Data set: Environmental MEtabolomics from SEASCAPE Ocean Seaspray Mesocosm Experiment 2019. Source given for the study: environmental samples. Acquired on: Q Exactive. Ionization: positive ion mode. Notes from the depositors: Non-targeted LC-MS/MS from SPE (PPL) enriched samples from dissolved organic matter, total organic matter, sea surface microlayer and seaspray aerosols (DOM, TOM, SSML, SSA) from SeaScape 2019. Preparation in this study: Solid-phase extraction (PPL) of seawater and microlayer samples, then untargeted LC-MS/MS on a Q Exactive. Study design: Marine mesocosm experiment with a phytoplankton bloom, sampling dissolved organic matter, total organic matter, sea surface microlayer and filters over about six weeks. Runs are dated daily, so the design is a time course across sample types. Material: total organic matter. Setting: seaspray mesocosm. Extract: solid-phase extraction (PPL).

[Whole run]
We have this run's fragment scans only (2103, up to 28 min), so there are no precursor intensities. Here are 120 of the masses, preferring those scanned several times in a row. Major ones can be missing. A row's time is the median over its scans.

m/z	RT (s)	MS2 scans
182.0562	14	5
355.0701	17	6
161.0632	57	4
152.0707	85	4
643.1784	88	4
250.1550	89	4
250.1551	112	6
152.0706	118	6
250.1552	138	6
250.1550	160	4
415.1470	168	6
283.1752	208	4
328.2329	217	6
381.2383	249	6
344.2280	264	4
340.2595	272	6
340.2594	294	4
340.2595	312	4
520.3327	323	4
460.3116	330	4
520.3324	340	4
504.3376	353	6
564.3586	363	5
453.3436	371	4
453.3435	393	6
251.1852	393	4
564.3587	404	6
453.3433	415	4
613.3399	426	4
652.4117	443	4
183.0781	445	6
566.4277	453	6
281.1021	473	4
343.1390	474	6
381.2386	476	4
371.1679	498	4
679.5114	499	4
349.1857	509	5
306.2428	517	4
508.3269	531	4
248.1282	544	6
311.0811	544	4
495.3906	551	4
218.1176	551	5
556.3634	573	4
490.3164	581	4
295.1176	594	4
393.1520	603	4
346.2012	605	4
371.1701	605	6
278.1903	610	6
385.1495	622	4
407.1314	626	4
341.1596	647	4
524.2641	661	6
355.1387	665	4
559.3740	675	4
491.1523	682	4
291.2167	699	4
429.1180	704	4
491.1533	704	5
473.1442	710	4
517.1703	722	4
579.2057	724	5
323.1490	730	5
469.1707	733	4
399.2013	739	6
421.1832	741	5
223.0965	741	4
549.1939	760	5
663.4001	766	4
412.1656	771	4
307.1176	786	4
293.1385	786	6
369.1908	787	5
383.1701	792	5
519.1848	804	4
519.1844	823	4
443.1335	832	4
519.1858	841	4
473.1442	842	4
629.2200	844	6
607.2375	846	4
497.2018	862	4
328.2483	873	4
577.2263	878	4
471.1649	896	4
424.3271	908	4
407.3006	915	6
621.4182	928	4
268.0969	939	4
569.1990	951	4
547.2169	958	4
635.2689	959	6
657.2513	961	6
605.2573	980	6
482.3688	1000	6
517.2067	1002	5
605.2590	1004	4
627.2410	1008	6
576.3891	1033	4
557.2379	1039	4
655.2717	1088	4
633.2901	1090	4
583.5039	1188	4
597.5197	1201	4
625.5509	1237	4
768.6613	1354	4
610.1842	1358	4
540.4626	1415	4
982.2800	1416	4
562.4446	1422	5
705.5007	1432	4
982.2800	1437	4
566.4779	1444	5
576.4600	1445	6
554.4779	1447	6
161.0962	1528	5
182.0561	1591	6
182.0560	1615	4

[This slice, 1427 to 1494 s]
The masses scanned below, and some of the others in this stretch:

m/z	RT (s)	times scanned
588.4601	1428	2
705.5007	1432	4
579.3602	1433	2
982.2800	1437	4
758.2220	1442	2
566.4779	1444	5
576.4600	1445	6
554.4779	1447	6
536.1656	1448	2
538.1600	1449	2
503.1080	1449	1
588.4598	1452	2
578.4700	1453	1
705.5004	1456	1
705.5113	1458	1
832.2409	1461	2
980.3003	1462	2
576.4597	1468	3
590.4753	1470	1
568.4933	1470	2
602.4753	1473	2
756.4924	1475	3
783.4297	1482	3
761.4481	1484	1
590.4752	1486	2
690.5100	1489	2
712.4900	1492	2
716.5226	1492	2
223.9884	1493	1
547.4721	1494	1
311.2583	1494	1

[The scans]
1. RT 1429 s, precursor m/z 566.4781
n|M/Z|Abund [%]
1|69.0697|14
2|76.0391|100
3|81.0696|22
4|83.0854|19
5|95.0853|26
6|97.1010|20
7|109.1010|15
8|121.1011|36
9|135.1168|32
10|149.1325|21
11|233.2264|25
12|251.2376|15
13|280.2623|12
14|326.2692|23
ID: Composition C34H64NO5+; not identified further. Confidence 1.00. Class: Carboxylic acids and derivatives.
Fragment ions:
- 69.0697 = C5H9+
- 76.0391 = C2H6NO2+
- 81.0696 = C6H9+
- 83.0854 = C6H11+
- 95.0853 = C7H11+
- 97.1010 = C7H13+
- 109.1010 = C8H13+
- 121.1011 = C9H13+
- 135.1168 = C10H15+
- 149.1325 = C11H17+
- 233.2264 = C17H29+
- 251.2376 = C17H31O+
- 280.2623 = C18H34NO+
- 326.2692 = C19H36NO3+

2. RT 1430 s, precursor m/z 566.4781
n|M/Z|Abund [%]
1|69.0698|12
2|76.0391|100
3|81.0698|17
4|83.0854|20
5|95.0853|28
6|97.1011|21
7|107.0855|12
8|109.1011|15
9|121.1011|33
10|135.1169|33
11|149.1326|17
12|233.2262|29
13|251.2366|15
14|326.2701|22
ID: Composition C34H64NO5+; not identified further. Confidence 1.00. Class: Carboxylic acids and derivatives.
Fragment ions:
- 69.0698 = C5H9+
- 76.0391 = C2H6NO2+
- 81.0698 = C6H9+
- 83.0854 = C6H11+
- 95.0853 = C7H11+
- 97.1011 = C7H13+
- 107.0855 = C8H11+
- 109.1011 = C8H13+
- 121.1011 = C9H13+
- 135.1169 = C10H15+
- 149.1326 = C11H17+
- 233.2262 = C17H29+
- 251.2366 = C17H31O+

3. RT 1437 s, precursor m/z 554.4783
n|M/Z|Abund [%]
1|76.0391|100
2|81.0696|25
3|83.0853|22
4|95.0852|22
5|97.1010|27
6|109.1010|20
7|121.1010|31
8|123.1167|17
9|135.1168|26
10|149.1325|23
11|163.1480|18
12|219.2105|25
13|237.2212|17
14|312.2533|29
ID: Composition C33H64NO5+; not identified further. Confidence 1.00. Class: Carboxylic acids and derivatives.
Fragment ions:
- 76.0391 = C2H6NO2+
- 81.0696 = C6H9+
- 83.0853 = C6H11+
- 95.0852 = C7H11+
- 97.1010 = C7H13+
- 109.1010 = C8H13+
- 121.1010 = C9H13+
- 123.1167 = C9H15+
- 135.1168 = C10H15+
- 149.1325 = C11H17+
- 163.1480 = C12H19+
- 219.2105 = C16H27+
- 237.2212 = C16H29O+
- 312.2533 = C18H34NO3+

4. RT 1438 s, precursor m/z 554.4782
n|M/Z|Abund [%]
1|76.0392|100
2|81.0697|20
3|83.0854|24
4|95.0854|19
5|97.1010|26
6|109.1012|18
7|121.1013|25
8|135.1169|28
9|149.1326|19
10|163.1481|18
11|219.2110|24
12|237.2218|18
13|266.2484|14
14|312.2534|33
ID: Composition C33H64NO5+; not identified further. Confidence 1.00. Class: Carboxylic acids and derivatives.
Fragment ions:
- 76.0392 = C2H6NO2+
- 81.0697 = C6H9+
- 83.0854 = C6H11+
- 95.0854 = C7H11+
- 97.1010 = C7H13+
- 109.1012 = C8H13+
- 121.1013 = C9H13+
- 135.1169 = C10H15+
- 149.1326 = C11H17+
- 163.1481 = C12H19+
- 219.2110 = C16H27+
- 237.2218 = C16H29O+
- 266.2484 = C17H32NO+
- 312.2534 = C18H34NO3+

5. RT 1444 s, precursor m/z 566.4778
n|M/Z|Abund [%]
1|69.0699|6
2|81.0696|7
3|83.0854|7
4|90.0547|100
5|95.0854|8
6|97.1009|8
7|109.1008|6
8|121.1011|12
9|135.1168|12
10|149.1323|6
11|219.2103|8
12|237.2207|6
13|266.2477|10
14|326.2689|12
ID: Composition C34H64NO5+; not identified further. Confidence 0.99. Class: Carboxylic acids and derivatives.
Fragment ions:
- 69.0699 = C5H9+
- 81.0696 = C6H9+
- 83.0854 = C6H11+
- 90.0547 = C3H8NO2+
- 95.0854 = C7H11+
- 97.1009 = C7H13+
- 109.1008 = C8H13+
- 121.1011 = C9H13+
- 135.1168 = C10H15+
- 149.1323 = C11H17+
- 219.2103 = C16H27+
- 237.2207 = C16H29O+
- 266.2477 = C17H32NO+
- 326.2689 = C19H36NO3+

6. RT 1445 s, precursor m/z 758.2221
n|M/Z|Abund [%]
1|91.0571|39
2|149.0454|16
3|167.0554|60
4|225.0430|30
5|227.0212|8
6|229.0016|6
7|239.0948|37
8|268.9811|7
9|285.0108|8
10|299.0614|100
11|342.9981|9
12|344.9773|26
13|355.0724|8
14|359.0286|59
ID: Reads as siloxane background ion. Confidence 0.95.

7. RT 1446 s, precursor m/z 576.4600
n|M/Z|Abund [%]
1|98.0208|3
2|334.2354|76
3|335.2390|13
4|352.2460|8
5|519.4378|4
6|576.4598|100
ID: C33H63NNaO5+; most likely C33H63NO5 as [M+Na]+. No structure assigned. Confidence 0.98. Class: Carboxylic acids and derivatives.
Fragment ions:
- 98.0208 = C2H5NNaO2+
- 334.2354 = C18H33NNaO3+
- 352.2460 = C18H35NNaO4+
- 519.4378 = C31H60NaO4+ loss of C2H3NO
- 576.4598 = C33H63NNaO5+ precursor
Possible structures for C33H63NO5 [M+Na]+ (probability):
- Topostin B-553, CCCCCCCCCCCCCC(CC(=O)NCC(=O)O)OC(=O)CCCCCCCCCCCC(C)C (29%)
- NAGly 15:0/16:0, CCCCCCCCCCCCCCC(=O)OC(CCCCCCCC)CCCCCCC(=O)NCC(=O)O (26%)
- CC(C)CCCCCCCCCCCC(=O)OC(CCCCCCCCCCC(C)C)CC(=O)NCC(=O)O (8%)
- CC(C)CCCCCCCCCCCC(CC(=O)NCC(=O)O)OC(=O)CCCCCCCCCCC(C)C (5%)
- something else (32%)

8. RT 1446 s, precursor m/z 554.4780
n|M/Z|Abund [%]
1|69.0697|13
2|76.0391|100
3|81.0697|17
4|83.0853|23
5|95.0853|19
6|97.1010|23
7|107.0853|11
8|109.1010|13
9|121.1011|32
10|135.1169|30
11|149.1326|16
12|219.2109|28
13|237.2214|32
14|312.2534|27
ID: Comes out with scan 7, and together they fit one molecule, C33H63NO5, as [M+Na]+ there and [M+H]+ here. That would make the ion C33H64NO5+.
Fragment ions:
- 69.0697 = C5H9+
- 76.0391 = C2H6NO2+
- 81.0697 = C6H9+
- 83.0853 = C6H11+
- 95.0853 = C7H11+
- 97.1010 = C7H13+
- 107.0853 = C8H11+
- 109.1010 = C8H13+
- 121.1011 = C9H13+
- 135.1169 = C10H15+
- 149.1326 = C11H17+
- 219.2109 = C16H27+
- 237.2214 = C16H29O+
- 312.2534 = C18H34NO3+

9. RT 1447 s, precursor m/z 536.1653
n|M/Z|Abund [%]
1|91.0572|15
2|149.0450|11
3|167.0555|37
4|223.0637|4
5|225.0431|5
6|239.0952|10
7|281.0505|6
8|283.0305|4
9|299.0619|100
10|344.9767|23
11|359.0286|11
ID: Reads as siloxane background ion. Confidence 0.95.

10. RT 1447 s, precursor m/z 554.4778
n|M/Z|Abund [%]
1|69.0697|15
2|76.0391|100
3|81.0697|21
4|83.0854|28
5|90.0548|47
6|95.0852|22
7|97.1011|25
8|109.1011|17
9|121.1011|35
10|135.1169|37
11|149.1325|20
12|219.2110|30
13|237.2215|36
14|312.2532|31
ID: Elutes with scan 7, and the two masses fit one molecule, C33H63NO5, as [M+Na]+ there and [M+H]+ here. So this ion is probably C33H64NO5+.
Fragment ions:
- 69.0697 = C5H9+
- 76.0391 = C2H6NO2+
- 81.0697 = C6H9+
- 83.0854 = C6H11+
- 90.0548 = C3H8NO2+
- 95.0852 = C7H11+
- 97.1011 = C7H13+
- 109.1011 = C8H13+
- 121.1011 = C9H13+
- 135.1169 = C10H15+
- 149.1325 = C11H17+
- 219.2110 = C16H27+
- 237.2215 = C16H29O+
- 312.2532 = C18H34NO3+

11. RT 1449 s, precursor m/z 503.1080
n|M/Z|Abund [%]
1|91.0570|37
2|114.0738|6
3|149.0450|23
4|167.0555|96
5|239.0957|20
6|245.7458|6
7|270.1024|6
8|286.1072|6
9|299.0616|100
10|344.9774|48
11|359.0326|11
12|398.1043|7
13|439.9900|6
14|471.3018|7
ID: Reads as siloxane background ion. Confidence 0.95.

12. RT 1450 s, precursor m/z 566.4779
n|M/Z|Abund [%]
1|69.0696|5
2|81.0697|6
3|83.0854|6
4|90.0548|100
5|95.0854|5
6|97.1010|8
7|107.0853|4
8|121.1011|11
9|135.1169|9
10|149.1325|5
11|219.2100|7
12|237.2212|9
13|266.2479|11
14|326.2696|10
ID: Composition C34H64NO5+; not identified further. Confidence 0.99. Class: Carboxylic acids and derivatives.
Fragment ions:
- 69.0696 = C5H9+
- 81.0697 = C6H9+
- 83.0854 = C6H11+
- 90.0548 = C3H8NO2+
- 95.0854 = C7H11+
- 97.1010 = C7H13+
- 107.0853 = C8H11+
- 121.1011 = C9H13+
- 135.1169 = C10H15+
- 149.1325 = C11H17+
- 219.2100 = C16H27+
- 237.2212 = C16H29O+
- 266.2479 = C17H32NO+
- 326.2696 = C19H36NO3+

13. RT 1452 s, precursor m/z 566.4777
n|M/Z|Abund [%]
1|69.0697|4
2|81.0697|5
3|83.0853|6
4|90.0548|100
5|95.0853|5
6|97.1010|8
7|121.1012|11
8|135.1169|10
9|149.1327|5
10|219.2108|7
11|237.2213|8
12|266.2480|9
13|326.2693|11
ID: Composition C34H64NO5+; not identified further. Confidence 0.99. Class: Carboxylic acids and derivatives.
Fragment ions:
- 69.0697 = C5H9+
- 81.0697 = C6H9+
- 83.0853 = C6H11+
- 90.0548 = C3H8NO2+
- 95.0853 = C7H11+
- 97.1010 = C7H13+
- 121.1012 = C9H13+
- 135.1169 = C10H15+
- 149.1327 = C11H17+
- 219.2108 = C16H27+
- 237.2213 = C16H29O+
- 266.2480 = C17H32NO+
- 326.2693 = C19H36NO3+

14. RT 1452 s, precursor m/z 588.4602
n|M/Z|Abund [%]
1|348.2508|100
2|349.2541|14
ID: Best ion formula, uncertain: C34H63NNaO5+. A better scan would help confirm this. Confidence 0.86.
Fragment ions:
- 348.2508 = C19H35NNaO3+
Possible structures for C34H63NO5 [M+Na]+ (probability):
- CC(C)CCCCCCCC=CCCC(=O)OC(CCCCCCCCCCCC(C)C)CC(=O)NCC(=O)O (33%)
- something else (67%)

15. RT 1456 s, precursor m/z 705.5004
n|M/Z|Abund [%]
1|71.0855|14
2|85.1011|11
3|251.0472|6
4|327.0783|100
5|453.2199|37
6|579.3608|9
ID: Best ion formula, uncertain: C45H70O4P+. Confidence 0.67. Class: Organic phosphoric acids and derivatives.
Fragment ions:
- 71.0855 = C5H11+
- 85.1011 = C6H13+
- 251.0472 = C12H12O4P+
- 327.0783 = C18H16O4P+
- 453.2199 = C27H34O4P+
- 579.3608 = C36H52O4P+
Possible structures for C45H69O4P [M+H]+ (probability):
- tris(2-nonylphenyl) phosphate, CCCCCCCCCc1ccccc1OP(=O)(Oc1ccccc1CCCCCCCCC)Oc1ccccc1CCCCCCCCC (9%)
- tris[2-(7-methyloctyl)phenyl] phosphate, CC(C)CCCCCCc1ccccc1OP(=O)(Oc1ccccc1CCCCCCC(C)C)Oc1ccccc1CCCCCCC(C)C (7%)
- tris(4-nonylphenyl) phosphate, CCCCCCCCCc1ccc(OP(=O)(Oc2ccc(CCCCCCCCC)cc2)Oc2ccc(CCCCCCCCC)cc2)cc1 (7%)
- CCCCCCC(C)(C)c1ccc(OP(=O)(Oc2ccc(C(C)(C)CCCCCC)cc2)Oc2ccc(C(C)(C)CCCCCC)cc2)cc1 (in silico) (4%)
- something else (73%)

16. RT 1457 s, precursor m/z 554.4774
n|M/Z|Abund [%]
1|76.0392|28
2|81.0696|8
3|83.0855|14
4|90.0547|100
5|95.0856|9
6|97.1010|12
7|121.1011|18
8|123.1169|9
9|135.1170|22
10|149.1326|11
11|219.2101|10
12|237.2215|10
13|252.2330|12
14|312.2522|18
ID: Comes out with scan 7, and together they fit one molecule, C33H63NO5, as [M+Na]+ there and [M+H]+ here. That would make the ion C33H64NO5+.
Fragment ions:
- 76.0392 = C2H6NO2+
- 81.0696 = C6H9+
- 83.0855 = C6H11+
- 90.0547 = C3H8NO2+
- 95.0856 = C7H11+
- 97.1010 = C7H13+
- 121.1011 = C9H13+
- 123.1169 = C9H15+
- 135.1170 = C10H15+
- 149.1326 = C11H17+
- 219.2101 = C16H27+
- 237.2215 = C16H29O+
- 312.2522 = C18H34NO3+
Possible structures for C33H63NO5 [M+H]+ (probability):
- COC(=O)CNC(=O)CC(CCCCCCCCCC(C)C)OC(=O)CCCCCCCCCCCC(C)C (in silico) (17%)
- something else (83%)

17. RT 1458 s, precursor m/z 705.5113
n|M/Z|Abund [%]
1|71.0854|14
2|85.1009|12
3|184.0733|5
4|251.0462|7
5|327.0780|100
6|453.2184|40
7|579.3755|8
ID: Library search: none. No confident formula. By mass alone: 85.1009 C6H13+, 71.0854 C5H11+.

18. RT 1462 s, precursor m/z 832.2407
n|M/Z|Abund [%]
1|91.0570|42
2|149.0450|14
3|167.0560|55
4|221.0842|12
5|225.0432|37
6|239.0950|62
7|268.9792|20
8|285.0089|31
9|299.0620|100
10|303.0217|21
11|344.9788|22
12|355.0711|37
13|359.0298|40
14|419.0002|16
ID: Reads as siloxane background ion. Confidence 0.95.

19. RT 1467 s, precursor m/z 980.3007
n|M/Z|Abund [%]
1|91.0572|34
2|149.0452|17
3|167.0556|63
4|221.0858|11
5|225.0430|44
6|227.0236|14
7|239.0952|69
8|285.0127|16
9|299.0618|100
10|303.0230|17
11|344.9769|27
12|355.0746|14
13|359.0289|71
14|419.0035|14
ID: Reads as siloxane background ion. Confidence 0.95.

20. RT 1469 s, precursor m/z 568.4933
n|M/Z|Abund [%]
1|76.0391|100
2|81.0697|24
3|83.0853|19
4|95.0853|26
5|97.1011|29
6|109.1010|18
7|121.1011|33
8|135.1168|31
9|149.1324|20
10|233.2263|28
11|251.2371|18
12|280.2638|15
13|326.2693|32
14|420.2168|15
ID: Composition C34H66NO5+; not identified further. Confidence 1.00. Class: Carboxylic acids and derivatives.
Fragment ions:
- 76.0391 = C2H6NO2+
- 81.0697 = C6H9+
- 83.0853 = C6H11+
- 95.0853 = C7H11+
- 97.1011 = C7H13+
- 109.1010 = C8H13+
- 121.1011 = C9H13+
- 135.1168 = C10H15+
- 149.1324 = C11H17+
- 233.2263 = C17H29+
- 251.2371 = C17H31O+
- 280.2638 = C18H34NO+
- 326.2693 = C19H36NO3+

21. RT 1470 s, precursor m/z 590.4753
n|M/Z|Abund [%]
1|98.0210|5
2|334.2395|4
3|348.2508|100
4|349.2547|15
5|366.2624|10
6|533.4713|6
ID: C34H65NNaO5+; most likely C34H65NO5 as [M+Na]+. No structure assigned. Confidence 0.93. Class: Carboxylic acids and derivatives. Another ion of the same compound would help confirm this.
Fragment ions:
- 98.0210 = C2H5NNaO2+
- 348.2508 = C19H35NNaO3+
- 366.2624 = C21H36NO4+

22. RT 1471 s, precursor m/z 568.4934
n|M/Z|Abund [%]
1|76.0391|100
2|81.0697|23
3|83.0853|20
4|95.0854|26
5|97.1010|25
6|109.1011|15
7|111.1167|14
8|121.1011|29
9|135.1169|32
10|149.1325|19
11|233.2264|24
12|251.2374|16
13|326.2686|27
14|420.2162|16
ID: Elutes with scan 21, and together they fit one molecule, C34H65NO5, as [M+Na]+ there and [M+H]+ here. The ion is then C34H66NO5+.
Fragment ions:
- 76.0391 = C2H6NO2+
- 81.0697 = C6H9+
- 83.0853 = C6H11+
- 95.0854 = C7H11+
- 97.1010 = C7H13+
- 109.1011 = C8H13+
- 111.1167 = C8H15+
- 121.1011 = C9H13+
- 135.1169 = C10H15+
- 149.1325 = C11H17+
- 233.2264 = C17H29+
- 251.2374 = C17H31O+
- 326.2686 = C19H36NO3+

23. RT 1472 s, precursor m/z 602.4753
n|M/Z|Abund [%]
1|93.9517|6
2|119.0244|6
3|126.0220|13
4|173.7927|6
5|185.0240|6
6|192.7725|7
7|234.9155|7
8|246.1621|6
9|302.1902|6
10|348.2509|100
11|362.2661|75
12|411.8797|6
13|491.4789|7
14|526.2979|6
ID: C35H65NNaO5+; most likely C35H65NO5 as [M+Na]+. No structure assigned. Confidence 0.92. Class: Carboxylic acids and derivatives. A better scan would help confirm this.
Fragment ions:
- 348.2509 = C19H35NNaO3+
- 362.2661 = C20H37NNaO3+
Possible structures for C35H65NO5 [M+Na]+ (probability):
- COC(=O)CNC(=O)CC(CCCCCCCCCCCC(C)C)OC(=O)CCC=CCCCCCCCC(C)C (11%)
- 2-[9-[(Z)-pentadec-9-enoyl]oxyoctadecanoylamino]acetic acid, CCCCCC=CCCCCCCCC(=O)OC(CCCCCCCCC)CCCCCCCC(=O)NCC(=O)O (11%)
- CC(C)CCCCCCCC=CCCC(=O)OC(CCCCCCCCCCCCC(C)C)CC(=O)NCC(=O)O (in silico) (6%)
- something else (72%)

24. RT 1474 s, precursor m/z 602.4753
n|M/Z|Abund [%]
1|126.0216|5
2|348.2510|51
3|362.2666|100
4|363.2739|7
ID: C35H65NNaO5+; most likely C35H65NO5 as [M+Na]+. No structure assigned. Confidence 0.96. Class: Carboxylic acids and derivatives.
Fragment ions:
- 348.2510 = C19H35NNaO3+
- 362.2666 = C20H37NNaO3+
Possible structures for C35H65NO5 [M+Na]+ (probability):
- COC(=O)CNC(=O)CC(CCCCCCCCCCCC(C)C)OC(=O)CCC=CCCCCCCCC(C)C (13%)
- 2-[9-[(Z)-pentadec-9-enoyl]oxyoctadecanoylamino]acetic acid, CCCCCC=CCCCCCCCC(=O)OC(CCCCCCCCC)CCCCCCCC(=O)NCC(=O)O (12%)
- CC(C)CCCCCCCC=CCCC(=O)OC(CCCCCCCCCCCCC(C)C)CC(=O)NCC(=O)O (in silico) (7%)
- something else (68%)

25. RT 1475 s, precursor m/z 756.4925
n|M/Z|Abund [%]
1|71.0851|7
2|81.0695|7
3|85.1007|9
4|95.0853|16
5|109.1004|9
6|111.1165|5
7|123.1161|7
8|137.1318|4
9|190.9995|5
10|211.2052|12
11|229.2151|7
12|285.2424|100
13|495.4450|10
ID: Probably SQDG 28:0, C37H70O12S, as [M+NH4]+. Confidence 0.87.
Fragment ions:
- 71.0851 = C5H11+
- 81.0695 = C6H9+
- 85.1007 = C6H13+
- 95.0853 = C7H11+
- 109.1004 = C8H13+
- 111.1165 = C8H15+
- 123.1161 = C9H15+
- 137.1318 = C10H17+
- 211.2052 = C14H27O+
- 229.2151 = C14H29O2+
- 285.2424 = C17H33O3+

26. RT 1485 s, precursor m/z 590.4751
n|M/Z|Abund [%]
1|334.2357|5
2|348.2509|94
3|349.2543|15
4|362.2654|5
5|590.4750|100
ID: C34H65NNaO5+; most likely C34H65NO5 as [M+Na]+. No structure assigned. Confidence 0.99. Class: Carboxylic acids and derivatives.
Fragment ions:
- 334.2357 = C18H33NNaO3+
- 348.2509 = C19H35NNaO3+
- 362.2654 = C20H37NNaO3+
- 590.4750 = C34H65NNaO5+ precursor

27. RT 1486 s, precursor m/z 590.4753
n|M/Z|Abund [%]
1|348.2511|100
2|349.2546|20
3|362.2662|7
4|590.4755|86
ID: C34H65NNaO5+; most likely C34H65NO5 as [M+Na]+. No structure assigned. Confidence 0.99. Class: Carboxylic acids and derivatives.
Fragment ions:
- 348.2511 = C19H35NNaO3+
- 362.2662 = C20H37NNaO3+
- 590.4755 = C34H65NNaO5+ precursor

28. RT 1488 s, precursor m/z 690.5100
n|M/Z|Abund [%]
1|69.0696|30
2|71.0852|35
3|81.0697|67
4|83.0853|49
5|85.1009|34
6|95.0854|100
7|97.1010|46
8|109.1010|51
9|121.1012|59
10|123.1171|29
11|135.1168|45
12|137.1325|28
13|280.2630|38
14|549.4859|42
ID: Composition C37H73NO8P+; not identified further. Confidence 1.00. Class: Glycerophospholipids.
Fragment ions:
- 69.0696 = C5H9+
- 71.0852 = C5H11+
- 81.0697 = C6H9+
- 83.0853 = C6H11+
- 85.1009 = C6H13+
- 95.0854 = C7H11+
- 97.1010 = C7H13+
- 109.1010 = C8H13+
- 121.1012 = C9H13+
- 123.1171 = C9H15+
- 135.1168 = C10H15+
- 137.1325 = C10H17+
- 280.2630 = C18H34NO+
- 549.4859 = C35H65O4+

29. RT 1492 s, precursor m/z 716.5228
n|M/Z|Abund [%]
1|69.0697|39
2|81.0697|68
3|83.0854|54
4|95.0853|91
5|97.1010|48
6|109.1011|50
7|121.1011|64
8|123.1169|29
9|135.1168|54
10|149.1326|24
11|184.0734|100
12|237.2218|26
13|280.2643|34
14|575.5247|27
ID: Composition C39H75NO8P+; not identified further. Confidence 1.00. Class: Glycerophospholipids.
Fragment ions:
- 69.0697 = C5H9+
- 81.0697 = C6H9+
- 83.0854 = C6H11+
- 95.0853 = C7H11+
- 97.1010 = C7H13+
- 109.1011 = C8H13+
- 121.1011 = C9H13+
- 123.1169 = C9H15+
- 135.1168 = C10H15+
- 149.1326 = C11H17+
- 184.0734 = C5H15NO4P+
- 237.2218 = C16H29O+

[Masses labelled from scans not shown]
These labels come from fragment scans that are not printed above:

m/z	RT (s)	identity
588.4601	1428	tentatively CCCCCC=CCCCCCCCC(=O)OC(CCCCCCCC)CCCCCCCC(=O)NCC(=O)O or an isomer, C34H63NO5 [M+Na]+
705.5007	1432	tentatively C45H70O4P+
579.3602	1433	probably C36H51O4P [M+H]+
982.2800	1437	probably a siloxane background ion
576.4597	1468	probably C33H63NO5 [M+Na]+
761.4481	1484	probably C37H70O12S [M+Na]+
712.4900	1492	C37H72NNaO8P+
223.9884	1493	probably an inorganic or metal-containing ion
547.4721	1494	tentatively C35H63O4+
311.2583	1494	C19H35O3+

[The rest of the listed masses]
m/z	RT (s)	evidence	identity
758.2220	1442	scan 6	probably a siloxane background ion
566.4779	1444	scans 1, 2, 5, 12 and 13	C34H64NO5+
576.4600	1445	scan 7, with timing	probably [M+Na]+ of the molecule that gives 554.4779 (C33H63NO5)
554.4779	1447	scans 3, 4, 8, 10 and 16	probably C33H63NO5 [M+H]+
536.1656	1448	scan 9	probably a siloxane background ion
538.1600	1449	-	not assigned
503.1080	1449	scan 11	probably a siloxane background ion
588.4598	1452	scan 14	tentatively C34H63NNaO5+
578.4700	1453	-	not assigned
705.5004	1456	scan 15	tentatively C45H70O4P+
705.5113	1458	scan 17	not assigned
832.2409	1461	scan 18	probably a siloxane background ion
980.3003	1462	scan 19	probably a siloxane background ion
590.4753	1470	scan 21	probably C34H65NO5 [M+Na]+
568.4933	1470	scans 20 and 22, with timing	probably [M+H]+ of the molecule that gives 590.4753 (C34H65NO5)
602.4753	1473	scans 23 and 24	probably C35H65NO5 [M+Na]+
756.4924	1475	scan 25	likely SQDG 28:0, C37H70O12S [M+NH4]+
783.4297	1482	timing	probably [M+2Na-H]+ of the molecule that gives 761.4481 (C37H70O12S)
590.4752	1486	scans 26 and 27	probably C34H65NO5 [M+Na]+
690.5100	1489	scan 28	C37H73NO8P+
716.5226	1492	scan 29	C39H75NO8P+

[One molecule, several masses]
- At 1447 s, 2 masses probably come from one molecule, C33H63NO5: 554.4779 [M+H]+ and 576.4600 [M+Na]+.
- At 1470 s, 2 masses probably come from one molecule, C34H65NO5: 590.4753 [M+Na]+ and 568.4933 [M+H]+.
- At 1484 s, 2 masses probably come from one molecule, C37H70O12S: 761.4481 [M+Na]+ and 783.4297 [M+2Na-H]+.